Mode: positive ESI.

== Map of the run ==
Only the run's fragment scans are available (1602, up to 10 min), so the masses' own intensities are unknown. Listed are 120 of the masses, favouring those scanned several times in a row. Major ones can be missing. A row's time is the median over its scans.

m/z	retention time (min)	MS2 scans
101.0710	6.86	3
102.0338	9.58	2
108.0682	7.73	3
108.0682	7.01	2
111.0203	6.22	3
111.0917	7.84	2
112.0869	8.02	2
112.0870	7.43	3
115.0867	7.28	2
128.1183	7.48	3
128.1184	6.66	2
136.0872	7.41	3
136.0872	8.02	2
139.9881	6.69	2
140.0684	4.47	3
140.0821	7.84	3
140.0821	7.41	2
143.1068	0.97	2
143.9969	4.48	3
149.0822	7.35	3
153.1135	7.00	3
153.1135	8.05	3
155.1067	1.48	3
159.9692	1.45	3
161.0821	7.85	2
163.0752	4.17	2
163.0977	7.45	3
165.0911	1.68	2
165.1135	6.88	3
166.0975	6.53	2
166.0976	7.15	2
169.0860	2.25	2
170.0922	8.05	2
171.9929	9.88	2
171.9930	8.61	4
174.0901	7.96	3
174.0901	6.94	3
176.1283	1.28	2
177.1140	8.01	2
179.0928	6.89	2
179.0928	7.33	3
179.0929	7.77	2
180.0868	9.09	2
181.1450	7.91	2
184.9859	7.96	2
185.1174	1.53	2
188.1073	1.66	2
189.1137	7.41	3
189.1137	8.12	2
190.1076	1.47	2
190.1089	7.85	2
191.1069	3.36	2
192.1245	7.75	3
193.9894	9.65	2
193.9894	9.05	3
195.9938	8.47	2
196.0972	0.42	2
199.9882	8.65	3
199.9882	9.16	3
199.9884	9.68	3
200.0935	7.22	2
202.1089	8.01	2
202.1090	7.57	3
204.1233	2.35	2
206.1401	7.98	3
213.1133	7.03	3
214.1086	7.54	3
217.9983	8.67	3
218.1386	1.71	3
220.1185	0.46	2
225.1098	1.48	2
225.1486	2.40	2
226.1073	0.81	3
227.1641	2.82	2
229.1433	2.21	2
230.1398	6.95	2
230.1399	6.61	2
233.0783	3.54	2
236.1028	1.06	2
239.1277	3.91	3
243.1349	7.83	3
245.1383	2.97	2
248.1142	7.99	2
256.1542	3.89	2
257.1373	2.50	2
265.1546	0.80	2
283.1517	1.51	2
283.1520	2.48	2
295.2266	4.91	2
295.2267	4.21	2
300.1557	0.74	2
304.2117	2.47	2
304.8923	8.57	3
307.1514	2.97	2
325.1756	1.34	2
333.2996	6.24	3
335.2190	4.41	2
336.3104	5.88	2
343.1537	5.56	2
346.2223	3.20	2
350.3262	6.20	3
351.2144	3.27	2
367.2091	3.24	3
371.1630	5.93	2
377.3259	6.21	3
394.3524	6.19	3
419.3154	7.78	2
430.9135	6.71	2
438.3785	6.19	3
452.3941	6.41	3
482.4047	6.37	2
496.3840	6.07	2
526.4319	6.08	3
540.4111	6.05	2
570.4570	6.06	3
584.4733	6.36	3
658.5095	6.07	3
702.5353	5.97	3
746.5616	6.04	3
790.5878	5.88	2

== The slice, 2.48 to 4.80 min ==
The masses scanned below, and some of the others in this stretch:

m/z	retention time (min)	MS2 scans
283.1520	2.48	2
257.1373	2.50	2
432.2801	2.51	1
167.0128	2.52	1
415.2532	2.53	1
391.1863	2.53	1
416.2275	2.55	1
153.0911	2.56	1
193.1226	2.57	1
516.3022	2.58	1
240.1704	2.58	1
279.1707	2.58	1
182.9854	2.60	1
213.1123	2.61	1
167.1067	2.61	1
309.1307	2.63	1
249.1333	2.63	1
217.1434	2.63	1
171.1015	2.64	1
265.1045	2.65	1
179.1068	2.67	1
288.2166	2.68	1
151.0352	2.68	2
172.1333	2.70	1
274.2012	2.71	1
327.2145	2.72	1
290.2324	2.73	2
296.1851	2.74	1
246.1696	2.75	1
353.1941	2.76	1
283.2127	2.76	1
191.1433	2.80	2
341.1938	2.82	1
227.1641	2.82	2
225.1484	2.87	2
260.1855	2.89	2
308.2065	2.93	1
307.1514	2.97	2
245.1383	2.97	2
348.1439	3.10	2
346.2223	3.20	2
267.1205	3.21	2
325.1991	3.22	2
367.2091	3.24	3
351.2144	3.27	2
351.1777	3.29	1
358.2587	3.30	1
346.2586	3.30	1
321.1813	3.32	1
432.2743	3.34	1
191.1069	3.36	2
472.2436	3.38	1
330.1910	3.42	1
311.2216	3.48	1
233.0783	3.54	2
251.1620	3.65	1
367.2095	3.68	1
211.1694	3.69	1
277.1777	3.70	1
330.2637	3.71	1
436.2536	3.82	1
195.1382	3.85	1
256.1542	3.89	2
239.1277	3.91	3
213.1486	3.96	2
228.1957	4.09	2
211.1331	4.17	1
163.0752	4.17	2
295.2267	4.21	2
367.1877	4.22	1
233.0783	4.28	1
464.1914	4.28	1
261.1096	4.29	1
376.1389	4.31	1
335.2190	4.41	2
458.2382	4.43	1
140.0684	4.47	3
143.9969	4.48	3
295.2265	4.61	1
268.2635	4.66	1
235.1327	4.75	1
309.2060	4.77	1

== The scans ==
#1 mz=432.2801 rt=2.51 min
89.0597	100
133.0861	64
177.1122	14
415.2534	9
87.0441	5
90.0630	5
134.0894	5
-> [M+NH4]+ of C18H38O10, probably Nonaethylene glycol, OCCOCCOCCOCCOCCOCCOCCOCCOCCO. Confidence 0.88.
Candidates for C18H38O10 [M+NH4]+, with the chance of each:
  Nonaethylene glycol, OCCOCCOCCOCCOCCOCCOCCOCCOCCO, p=0.88
  not listed, p=0.12
Fragment ions:
  415.2534 C18H39O10+
  177.1122 C8H17O4+
  133.0861 C6H13O3+
  89.0597 C4H9O2+
  87.0441 C4H7O2+

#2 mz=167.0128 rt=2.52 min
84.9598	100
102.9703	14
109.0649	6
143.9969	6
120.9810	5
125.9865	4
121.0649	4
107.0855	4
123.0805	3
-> Reads as inorganic or metal-containing ion. Confidence 0.80.

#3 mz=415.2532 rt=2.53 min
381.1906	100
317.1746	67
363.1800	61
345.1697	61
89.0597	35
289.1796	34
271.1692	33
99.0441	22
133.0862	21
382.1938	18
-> Appears at about the same time as scan 1, and the two masses fit one molecule, C18H38O10, as [M+NH4]+ there and [M+H]+ here. The ion is then C18H39O10+.

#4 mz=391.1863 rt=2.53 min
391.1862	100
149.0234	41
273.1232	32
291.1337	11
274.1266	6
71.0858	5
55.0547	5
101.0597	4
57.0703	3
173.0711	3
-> Ion formula probably C20H27N2O6+. The call may need more than this one scan. Confidence 0.61.
Fragment ions:
  391.1862 C20H27N2O6+ precursor
  291.1337 C15H19N2O4+
  273.1232 C15H17N2O3+
  173.0711 C10H9N2O+
  149.0234 C8H5O3+
  101.0597 C5H9O2+
  71.0858 C5H11+
  57.0703 C4H9+
  55.0547 C4H7+

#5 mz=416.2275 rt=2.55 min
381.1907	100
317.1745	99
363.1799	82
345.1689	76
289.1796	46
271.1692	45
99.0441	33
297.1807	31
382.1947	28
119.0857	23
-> Ion C20H34NO8+, likely [M+NH4]+ of C20H30O8; structure open. Confidence 0.95.
Fragment ions:
  381.1907 C20H29O7+
  363.1799 C20H27O6+
  345.1689 C20H25O5+
  317.1745 C19H25O4+
  289.1796 C18H25O3+
  271.1692 C18H23O2+
  119.0857 C9H11+
  99.0441 C5H7O2+

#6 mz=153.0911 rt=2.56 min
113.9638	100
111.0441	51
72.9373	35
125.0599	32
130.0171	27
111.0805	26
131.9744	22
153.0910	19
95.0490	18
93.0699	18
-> Ion C9H13O2+, likely [M+H]+ of C9H12O2; structure open.

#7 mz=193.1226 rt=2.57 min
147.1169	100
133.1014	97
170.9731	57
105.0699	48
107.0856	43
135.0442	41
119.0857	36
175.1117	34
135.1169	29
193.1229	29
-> Precursor loses H2O to 175.1117, CH2O2 to 147.1169, C2H4O2 to 133.1014. By mass alone: 147.1169 C11H15+, 135.1169 C10H15+, 133.1014 C10H13+, 119.0857 C9H11+, 107.0856 C8H11+, 105.0699 C8H9+.

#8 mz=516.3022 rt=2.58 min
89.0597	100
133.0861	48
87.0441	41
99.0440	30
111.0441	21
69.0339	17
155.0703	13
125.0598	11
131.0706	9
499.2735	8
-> Ion formula probably C22H46NO12+. Confidence 0.69.
Candidates for C22H42O12 [M+NH4]+, with the chance of each:
  OCCOCCOCCOCCOC1COC2C(OCCOCCOCCOCCO)COC12, p=0.28
  O=C(CCCCC(=O)OCCOCCOCCOCCO)OCCOCCOCCOCCO, p=0.06
  OCCOCCOCCOCCOCCOC1COC2C(OCCOCCOCCO)COC12 (in silico), p=0.03
  not listed, p=0.63
Fragment ions:
  155.0703 C8H11O3+
  133.0861 C6H13O3+
  131.0706 C6H11O3+
  125.0598 C7H9O2+
  111.0441 C6H7O2+
  99.0440 C5H7O2+
  89.0597 C4H9O2+
  87.0441 C4H7O2+
  69.0339 C4H5O+

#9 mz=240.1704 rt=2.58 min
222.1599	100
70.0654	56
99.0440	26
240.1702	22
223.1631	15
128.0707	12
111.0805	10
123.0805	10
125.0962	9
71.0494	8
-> Ion C12H22N3O2+, likely [M+H]+ of C12H21N3O2; structure open. Confidence 0.84.
Fragment ions:
  240.1702 C12H22N3O2+ precursor
  222.1599 C12H20N3O+
  128.0707 C6H10NO2+
  125.0962 C8H13O+
  123.0805 C8H11O+
  111.0805 C7H11O+
  99.0440 C5H7O2+
  71.0494 C4H7O+
  70.0654 C4H8N+

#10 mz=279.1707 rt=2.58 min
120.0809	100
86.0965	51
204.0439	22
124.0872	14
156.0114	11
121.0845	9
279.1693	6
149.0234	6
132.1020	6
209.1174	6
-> Tentatively H-Leu-Phe-OH, CC(C)CC(N)C(=O)NC(Cc1ccccc1)C(=O)O or a related isomer (C15H22N2O3, [M+H]+). Confidence 0.60.
Candidates for C15H22N2O3 [M+H]+, with the chance of each:
  H-Leu-Phe-OH, CC(C)CC(N)C(=O)NC(Cc1ccccc1)C(=O)O, p=0.10
  H-Phe-Leu-OH, CC(C)CC(NC(=O)C(N)Cc1ccccc1)C(=O)O, p=0.06
  H-Ile-Phe, CCC(C)C(N)C(=O)NC(Cc1ccccc1)C(=O)O, p=0.05
  not listed, p=0.79
Fragment ions:
  279.1693 C15H23N2O3+ precursor
  209.1174 C12H17O3+
  149.0234 C8H5O3+
  132.1020 C6H14NO2+
  120.0809 C8H10N+
  86.0965 C5H12N+

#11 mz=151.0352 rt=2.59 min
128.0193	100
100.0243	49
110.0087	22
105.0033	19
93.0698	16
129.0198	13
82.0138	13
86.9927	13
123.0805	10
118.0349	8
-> Probably not a sample metabolite as such: magnesium adduct ion, MgC5H7N2O2+. Confidence 0.79.

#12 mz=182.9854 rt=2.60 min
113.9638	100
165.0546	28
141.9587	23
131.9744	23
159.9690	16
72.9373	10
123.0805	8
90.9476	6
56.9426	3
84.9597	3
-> Reads as inorganic or metal-containing ion. Confidence 0.80.

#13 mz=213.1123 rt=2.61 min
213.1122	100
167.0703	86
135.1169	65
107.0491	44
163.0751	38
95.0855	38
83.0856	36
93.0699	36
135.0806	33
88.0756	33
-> Ion C11H17O4+, likely [M+H]+ of C11H16O4; structure open. Confidence 0.89.
Candidates for C11H16O4 [M+H]+, with the chance of each:
  4-(3-hydroxypropyl)-2,6-dimethoxyphenol, COc1cc(CCCO)cc(OC)c1O, p=0.15
  not listed, p=0.85
Fragment ions:
  213.1122 C11H17O4+ precursor
  167.0703 C9H11O3+
  163.0751 C10H11O2+
  135.1169 C10H15+
  135.0806 C9H11O+
  107.0491 C7H7O+
  95.0855 C7H11+
  93.0699 C7H9+
  83.0856 C6H11+

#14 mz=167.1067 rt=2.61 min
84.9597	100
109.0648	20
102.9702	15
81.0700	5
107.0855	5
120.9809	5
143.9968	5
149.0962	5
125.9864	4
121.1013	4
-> Ion C10H15O2+, likely [M+H]+ of C10H14O2; structure open. Some main peaks are unassigned, so the spectrum may be mixed.

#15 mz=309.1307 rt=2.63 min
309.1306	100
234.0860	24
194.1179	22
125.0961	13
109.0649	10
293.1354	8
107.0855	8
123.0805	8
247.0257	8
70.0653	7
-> By mass alone: 125.0961 C8H13O+, 123.0805 C8H11O+, 109.0649 C7H9O+, 107.0855 C8H11+, 70.0653 C4H8N+. Commonly read as 70.0653 (proline immonium), though other structures fit.

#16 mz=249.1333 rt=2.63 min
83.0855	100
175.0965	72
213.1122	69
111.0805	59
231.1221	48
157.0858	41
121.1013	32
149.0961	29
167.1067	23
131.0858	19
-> Tentatively the lipid MG 8:1;O2 (C11H20O6, [M+H]+). Confidence 0.56.
Fragment ions:
  231.1221 C11H19O5+
  213.1122 C11H17O4+
  175.0965 C8H15O4+
  167.1067 C10H15O2+
  157.0858 C8H13O3+
  149.0961 C10H13O+
  131.0858 C10H11+
  121.1013 C9H13+
  111.0805 C7H11O+
  83.0855 C6H11+

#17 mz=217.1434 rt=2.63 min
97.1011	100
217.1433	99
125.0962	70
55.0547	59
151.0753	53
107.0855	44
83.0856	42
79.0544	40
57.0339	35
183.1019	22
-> Tentatively the lipid MG 8:0;O (C11H22O5, [M+H-H2O]+). Confidence 0.74.
Fragment ions:
  217.1433 C11H21O4+ precursor
  183.1019 C10H15O3+
  151.0753 C9H11O2+
  125.0962 C8H13O+
  107.0855 C8H11+
  97.1011 C7H13+
  83.0856 C6H11+
  79.0544 C6H7+
  57.0339 C3H5O+
  55.0547 C4H7+

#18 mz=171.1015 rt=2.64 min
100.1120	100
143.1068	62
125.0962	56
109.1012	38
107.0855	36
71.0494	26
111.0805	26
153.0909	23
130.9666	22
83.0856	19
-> Ion C9H15O3+, likely [M+H]+ of C9H14O3; structure open. Confidence 0.94.
Fragment ions:
  153.0909 C9H13O2+
  143.1068 C8H15O2+
  125.0962 C8H13O+
  111.0805 C7H11O+
  109.1012 C8H13+
  107.0855 C8H11+
  83.0856 C6H11+
  71.0494 C4H7O+

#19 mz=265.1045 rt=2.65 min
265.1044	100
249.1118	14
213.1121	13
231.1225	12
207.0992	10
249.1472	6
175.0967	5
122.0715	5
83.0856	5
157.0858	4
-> By mass alone: 157.0858 C8H13O3+, 122.0715 C6H8N3+, 83.0856 C6H11+.

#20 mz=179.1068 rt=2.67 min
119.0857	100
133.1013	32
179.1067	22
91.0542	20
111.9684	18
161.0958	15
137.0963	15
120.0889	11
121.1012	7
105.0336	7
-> Ion C11H15O2+, likely [M+H]+ of C11H14O2; structure open. Confidence 0.75.
Fragment ions:
  179.1067 C11H15O2+ precursor
  161.0958 C11H13O+
  137.0963 C9H13O+
  133.1013 C10H13+
  121.1012 C9H13+
  119.0857 C9H11+
  105.0336 C7H5O+
  91.0542 C7H7+

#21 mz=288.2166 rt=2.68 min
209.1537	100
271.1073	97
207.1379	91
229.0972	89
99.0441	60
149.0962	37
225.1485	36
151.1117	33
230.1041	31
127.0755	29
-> Ion C15H30NO4+, likely [M+NH4]+ of C15H26O4; structure open. This scan alone may not settle the call. Confidence 0.73.
Fragment ions:
  225.1485 C13H21O3+
  209.1537 C13H21O2+
  207.1379 C13H19O2+
  151.1117 C10H15O+
  149.0962 C10H13O+
  127.0755 C7H11O2+
  99.0441 C5H7O2+

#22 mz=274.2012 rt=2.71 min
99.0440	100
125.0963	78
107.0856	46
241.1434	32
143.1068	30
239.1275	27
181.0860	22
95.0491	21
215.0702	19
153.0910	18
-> Ion C14H28NO4+, likely [M+NH4]+ of C14H24O4; structure open. Confidence 0.79.
Fragment ions:
  143.1068 C8H15O2+
  125.0963 C8H13O+
  107.0856 C8H11+
  99.0440 C5H7O2+
  95.0491 C6H7O+

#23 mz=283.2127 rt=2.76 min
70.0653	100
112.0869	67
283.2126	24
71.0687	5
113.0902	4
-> C14H27N4O2+ fits the precursor's mass; [M+H]+ of C14H26N4O2. Structure not assigned.
Fragment ions:
  283.2126 C14H27N4O2+ precursor
  112.0869 C5H10N3+
  70.0653 C4H8N+

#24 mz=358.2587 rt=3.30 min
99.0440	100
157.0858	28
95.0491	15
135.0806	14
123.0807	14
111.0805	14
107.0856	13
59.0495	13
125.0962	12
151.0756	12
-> Ion C19H36NO5+, likely [M+NH4]+ of C19H32O5; structure open. Confidence 0.93.
Fragment ions:
  157.0858 C8H13O3+
  151.0756 C9H11O2+
  135.0806 C9H11O+
  125.0962 C8H13O+
  123.0807 C8H11O+
  111.0805 C7H11O+
  107.0856 C8H11+
  99.0440 C5H7O2+
  95.0491 C6H7O+
  59.0495 C3H7O+

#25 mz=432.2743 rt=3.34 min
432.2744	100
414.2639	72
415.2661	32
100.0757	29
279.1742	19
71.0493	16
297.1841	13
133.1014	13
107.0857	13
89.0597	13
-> The ion is C25H38NO5+. Confidence 0.94.
Fragment ions:
  432.2744 C25H38NO5+ precursor
  414.2639 C25H36NO4+
  297.1841 C20H25O2+
  133.1014 C10H13+
  107.0857 C8H11+
  100.0757 C5H10NO+
  71.0493 C4H7O+

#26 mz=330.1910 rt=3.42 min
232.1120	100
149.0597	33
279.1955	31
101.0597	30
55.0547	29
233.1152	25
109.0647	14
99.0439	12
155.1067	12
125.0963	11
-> Ion formula probably C16H28NO6+.

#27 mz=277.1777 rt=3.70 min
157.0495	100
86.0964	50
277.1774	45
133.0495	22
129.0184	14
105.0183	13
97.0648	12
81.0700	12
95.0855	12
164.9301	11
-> By mass alone: 133.0495 C5H9O4+, 105.0183 C3H5O4+, 97.0648 C6H9O+, 95.0855 C7H11+, 86.0964 C5H12N+, 81.0700 C6H9+. Commonly read as 86.0964 (leucine or isoleucine immonium), though other structures fit.

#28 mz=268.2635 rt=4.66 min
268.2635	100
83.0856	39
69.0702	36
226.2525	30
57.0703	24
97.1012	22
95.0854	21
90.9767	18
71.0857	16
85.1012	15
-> The ion is C17H34NO+. Confidence 1.00.
Candidates for C17H33NO [M+H]+, with the chance of each:
  N-[(E)-pentadec-2-enyl]acetamide, CCCCCCCCCCCCC=CCNC(C)=O, p=0.12
  not listed, p=0.88
Fragment ions:
  268.2635 C17H34NO+ precursor
  226.2525 C15H32N+
  97.1012 C7H13+
  95.0854 C7H11+
  85.1012 C6H13+
  83.0856 C6H11+
  71.0857 C5H11+
  69.0702 C5H9+
  57.0703 C4H9+

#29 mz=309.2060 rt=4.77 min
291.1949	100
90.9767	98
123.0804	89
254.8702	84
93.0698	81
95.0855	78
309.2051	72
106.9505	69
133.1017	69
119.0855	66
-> The ion is C18H29O4+. Confidence 0.99.
Fragment ions:
  309.2051 C18H29O4+ precursor
  291.1949 C18H27O3+
  133.1017 C10H13+
  123.0804 C8H11O+
  119.0855 C9H11+
  95.0855 C7H11+
  93.0698 C7H9+

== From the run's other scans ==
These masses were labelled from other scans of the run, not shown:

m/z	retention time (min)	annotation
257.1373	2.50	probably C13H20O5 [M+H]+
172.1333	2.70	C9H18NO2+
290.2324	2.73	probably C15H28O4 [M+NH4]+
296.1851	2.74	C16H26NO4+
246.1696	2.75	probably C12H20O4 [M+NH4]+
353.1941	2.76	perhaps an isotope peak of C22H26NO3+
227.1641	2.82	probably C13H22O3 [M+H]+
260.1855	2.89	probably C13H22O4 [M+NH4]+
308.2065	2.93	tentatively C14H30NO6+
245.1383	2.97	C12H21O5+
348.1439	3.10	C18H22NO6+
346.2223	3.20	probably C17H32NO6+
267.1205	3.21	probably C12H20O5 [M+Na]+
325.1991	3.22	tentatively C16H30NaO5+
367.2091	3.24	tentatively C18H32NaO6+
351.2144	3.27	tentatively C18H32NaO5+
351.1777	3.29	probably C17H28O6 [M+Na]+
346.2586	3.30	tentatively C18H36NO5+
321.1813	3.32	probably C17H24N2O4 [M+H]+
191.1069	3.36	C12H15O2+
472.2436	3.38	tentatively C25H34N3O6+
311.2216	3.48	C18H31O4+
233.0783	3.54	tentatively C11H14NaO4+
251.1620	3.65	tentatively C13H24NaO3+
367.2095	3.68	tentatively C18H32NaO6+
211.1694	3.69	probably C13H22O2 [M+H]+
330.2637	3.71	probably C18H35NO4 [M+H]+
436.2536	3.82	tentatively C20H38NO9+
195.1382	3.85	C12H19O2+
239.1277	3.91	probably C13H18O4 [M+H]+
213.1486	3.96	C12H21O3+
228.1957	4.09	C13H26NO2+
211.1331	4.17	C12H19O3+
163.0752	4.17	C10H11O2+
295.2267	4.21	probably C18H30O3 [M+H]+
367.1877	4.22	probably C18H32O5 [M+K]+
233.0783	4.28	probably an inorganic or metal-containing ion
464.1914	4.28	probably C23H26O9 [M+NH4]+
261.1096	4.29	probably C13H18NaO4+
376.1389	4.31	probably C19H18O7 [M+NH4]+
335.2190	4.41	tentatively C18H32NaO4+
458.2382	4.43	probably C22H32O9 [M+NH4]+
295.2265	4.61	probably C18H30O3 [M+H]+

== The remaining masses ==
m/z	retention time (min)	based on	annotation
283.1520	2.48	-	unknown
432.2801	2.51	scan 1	likely Nonaethylene glycol, C18H38O10 [M+NH4]+, usually a lab contaminant
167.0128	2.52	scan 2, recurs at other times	probably an inorganic or metal-containing ion (perhaps background, or a peak's tail)
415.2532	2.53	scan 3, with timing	probably [M+H]+ of the molecule that gives 432.2801 (likely Nonaethylene glycol), usually a lab contaminant
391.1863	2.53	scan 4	tentatively C20H27N2O6+
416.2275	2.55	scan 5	probably C20H30O8 [M+NH4]+
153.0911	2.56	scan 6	probably C9H12O2 [M+H]+
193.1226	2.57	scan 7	unknown
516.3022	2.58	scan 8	tentatively C22H46NO12+, in a PEG-type series, so probably a contaminant
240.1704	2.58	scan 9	probably C12H21N3O2 [M+H]+
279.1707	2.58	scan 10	tentatively H-Leu-Phe-OH or an isomer, C15H22N2O3 [M+H]+
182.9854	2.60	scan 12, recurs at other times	probably an inorganic or metal-containing ion (perhaps background, or a peak's tail)
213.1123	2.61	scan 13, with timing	probably [M+H-2H2O]+ of the molecule that gives 249.1333 (tentatively MG 8:1;O2)
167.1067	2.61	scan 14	probably C10H14O2 [M+H]+ (the spectrum may be mixed)
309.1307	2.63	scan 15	unknown
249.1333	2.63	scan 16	tentatively MG 8:1;O2, C11H20O6 [M+H]+
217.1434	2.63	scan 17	tentatively MG 8:0;O, C11H22O5 [M+H-H2O]+
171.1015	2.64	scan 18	probably C9H14O3 [M+H]+
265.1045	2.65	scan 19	unknown
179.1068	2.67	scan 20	probably C11H14O2 [M+H]+
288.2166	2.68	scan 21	probably C15H26O4 [M+NH4]+
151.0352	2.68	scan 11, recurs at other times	probably a magnesium adduct ion (perhaps background, or a peak's tail)
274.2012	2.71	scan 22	probably C14H24O4 [M+NH4]+
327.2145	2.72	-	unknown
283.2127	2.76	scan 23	probably C14H26N4O2 [M+H]+
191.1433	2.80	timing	probably [M+H-2H2O]+ of the molecule that gives 227.1641 (C13H22O3)
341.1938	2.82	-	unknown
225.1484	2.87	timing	probably [M+H-H2O]+ of the molecule that gives 260.1855 (C13H22O4)
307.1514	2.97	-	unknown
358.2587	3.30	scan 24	probably C19H32O5 [M+NH4]+
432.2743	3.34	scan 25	C25H38NO5+
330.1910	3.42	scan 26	tentatively C16H28NO6+
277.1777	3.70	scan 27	unknown
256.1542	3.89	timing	probably [M+NH4]+ of the molecule that gives 239.1277 (C13H18O4)
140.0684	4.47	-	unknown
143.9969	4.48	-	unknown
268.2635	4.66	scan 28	C17H34NO+
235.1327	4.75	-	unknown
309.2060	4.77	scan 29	C18H29O4+

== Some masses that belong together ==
- At 2.51 min, 2 masses probably come from one molecule, likely Nonaethylene glycol (C18H38O10), usually a lab contaminant: 432.2801 [M+NH4]+ and 415.2532 [M+H]+.
- At 2.63 min, 2 masses probably come from one molecule, tentatively MG 8:1;O2 (C11H20O6): 249.1333 [M+H]+ and 213.1123 [M+H-2H2O]+.
- At 2.82 min, 2 masses probably come from one molecule, C13H22O3: 227.1641 [M+H]+ and 191.1433 [M+H-2H2O]+.
- At 2.89 min, 2 masses probably come from one molecule, C13H22O4: 260.1855 [M+NH4]+ and 225.1484 [M+H-H2O]+.
- At 3.91 min, 2 masses probably come from one molecule, C13H18O4: 239.1277 [M+H]+ and 256.1542 [M+NH4]+.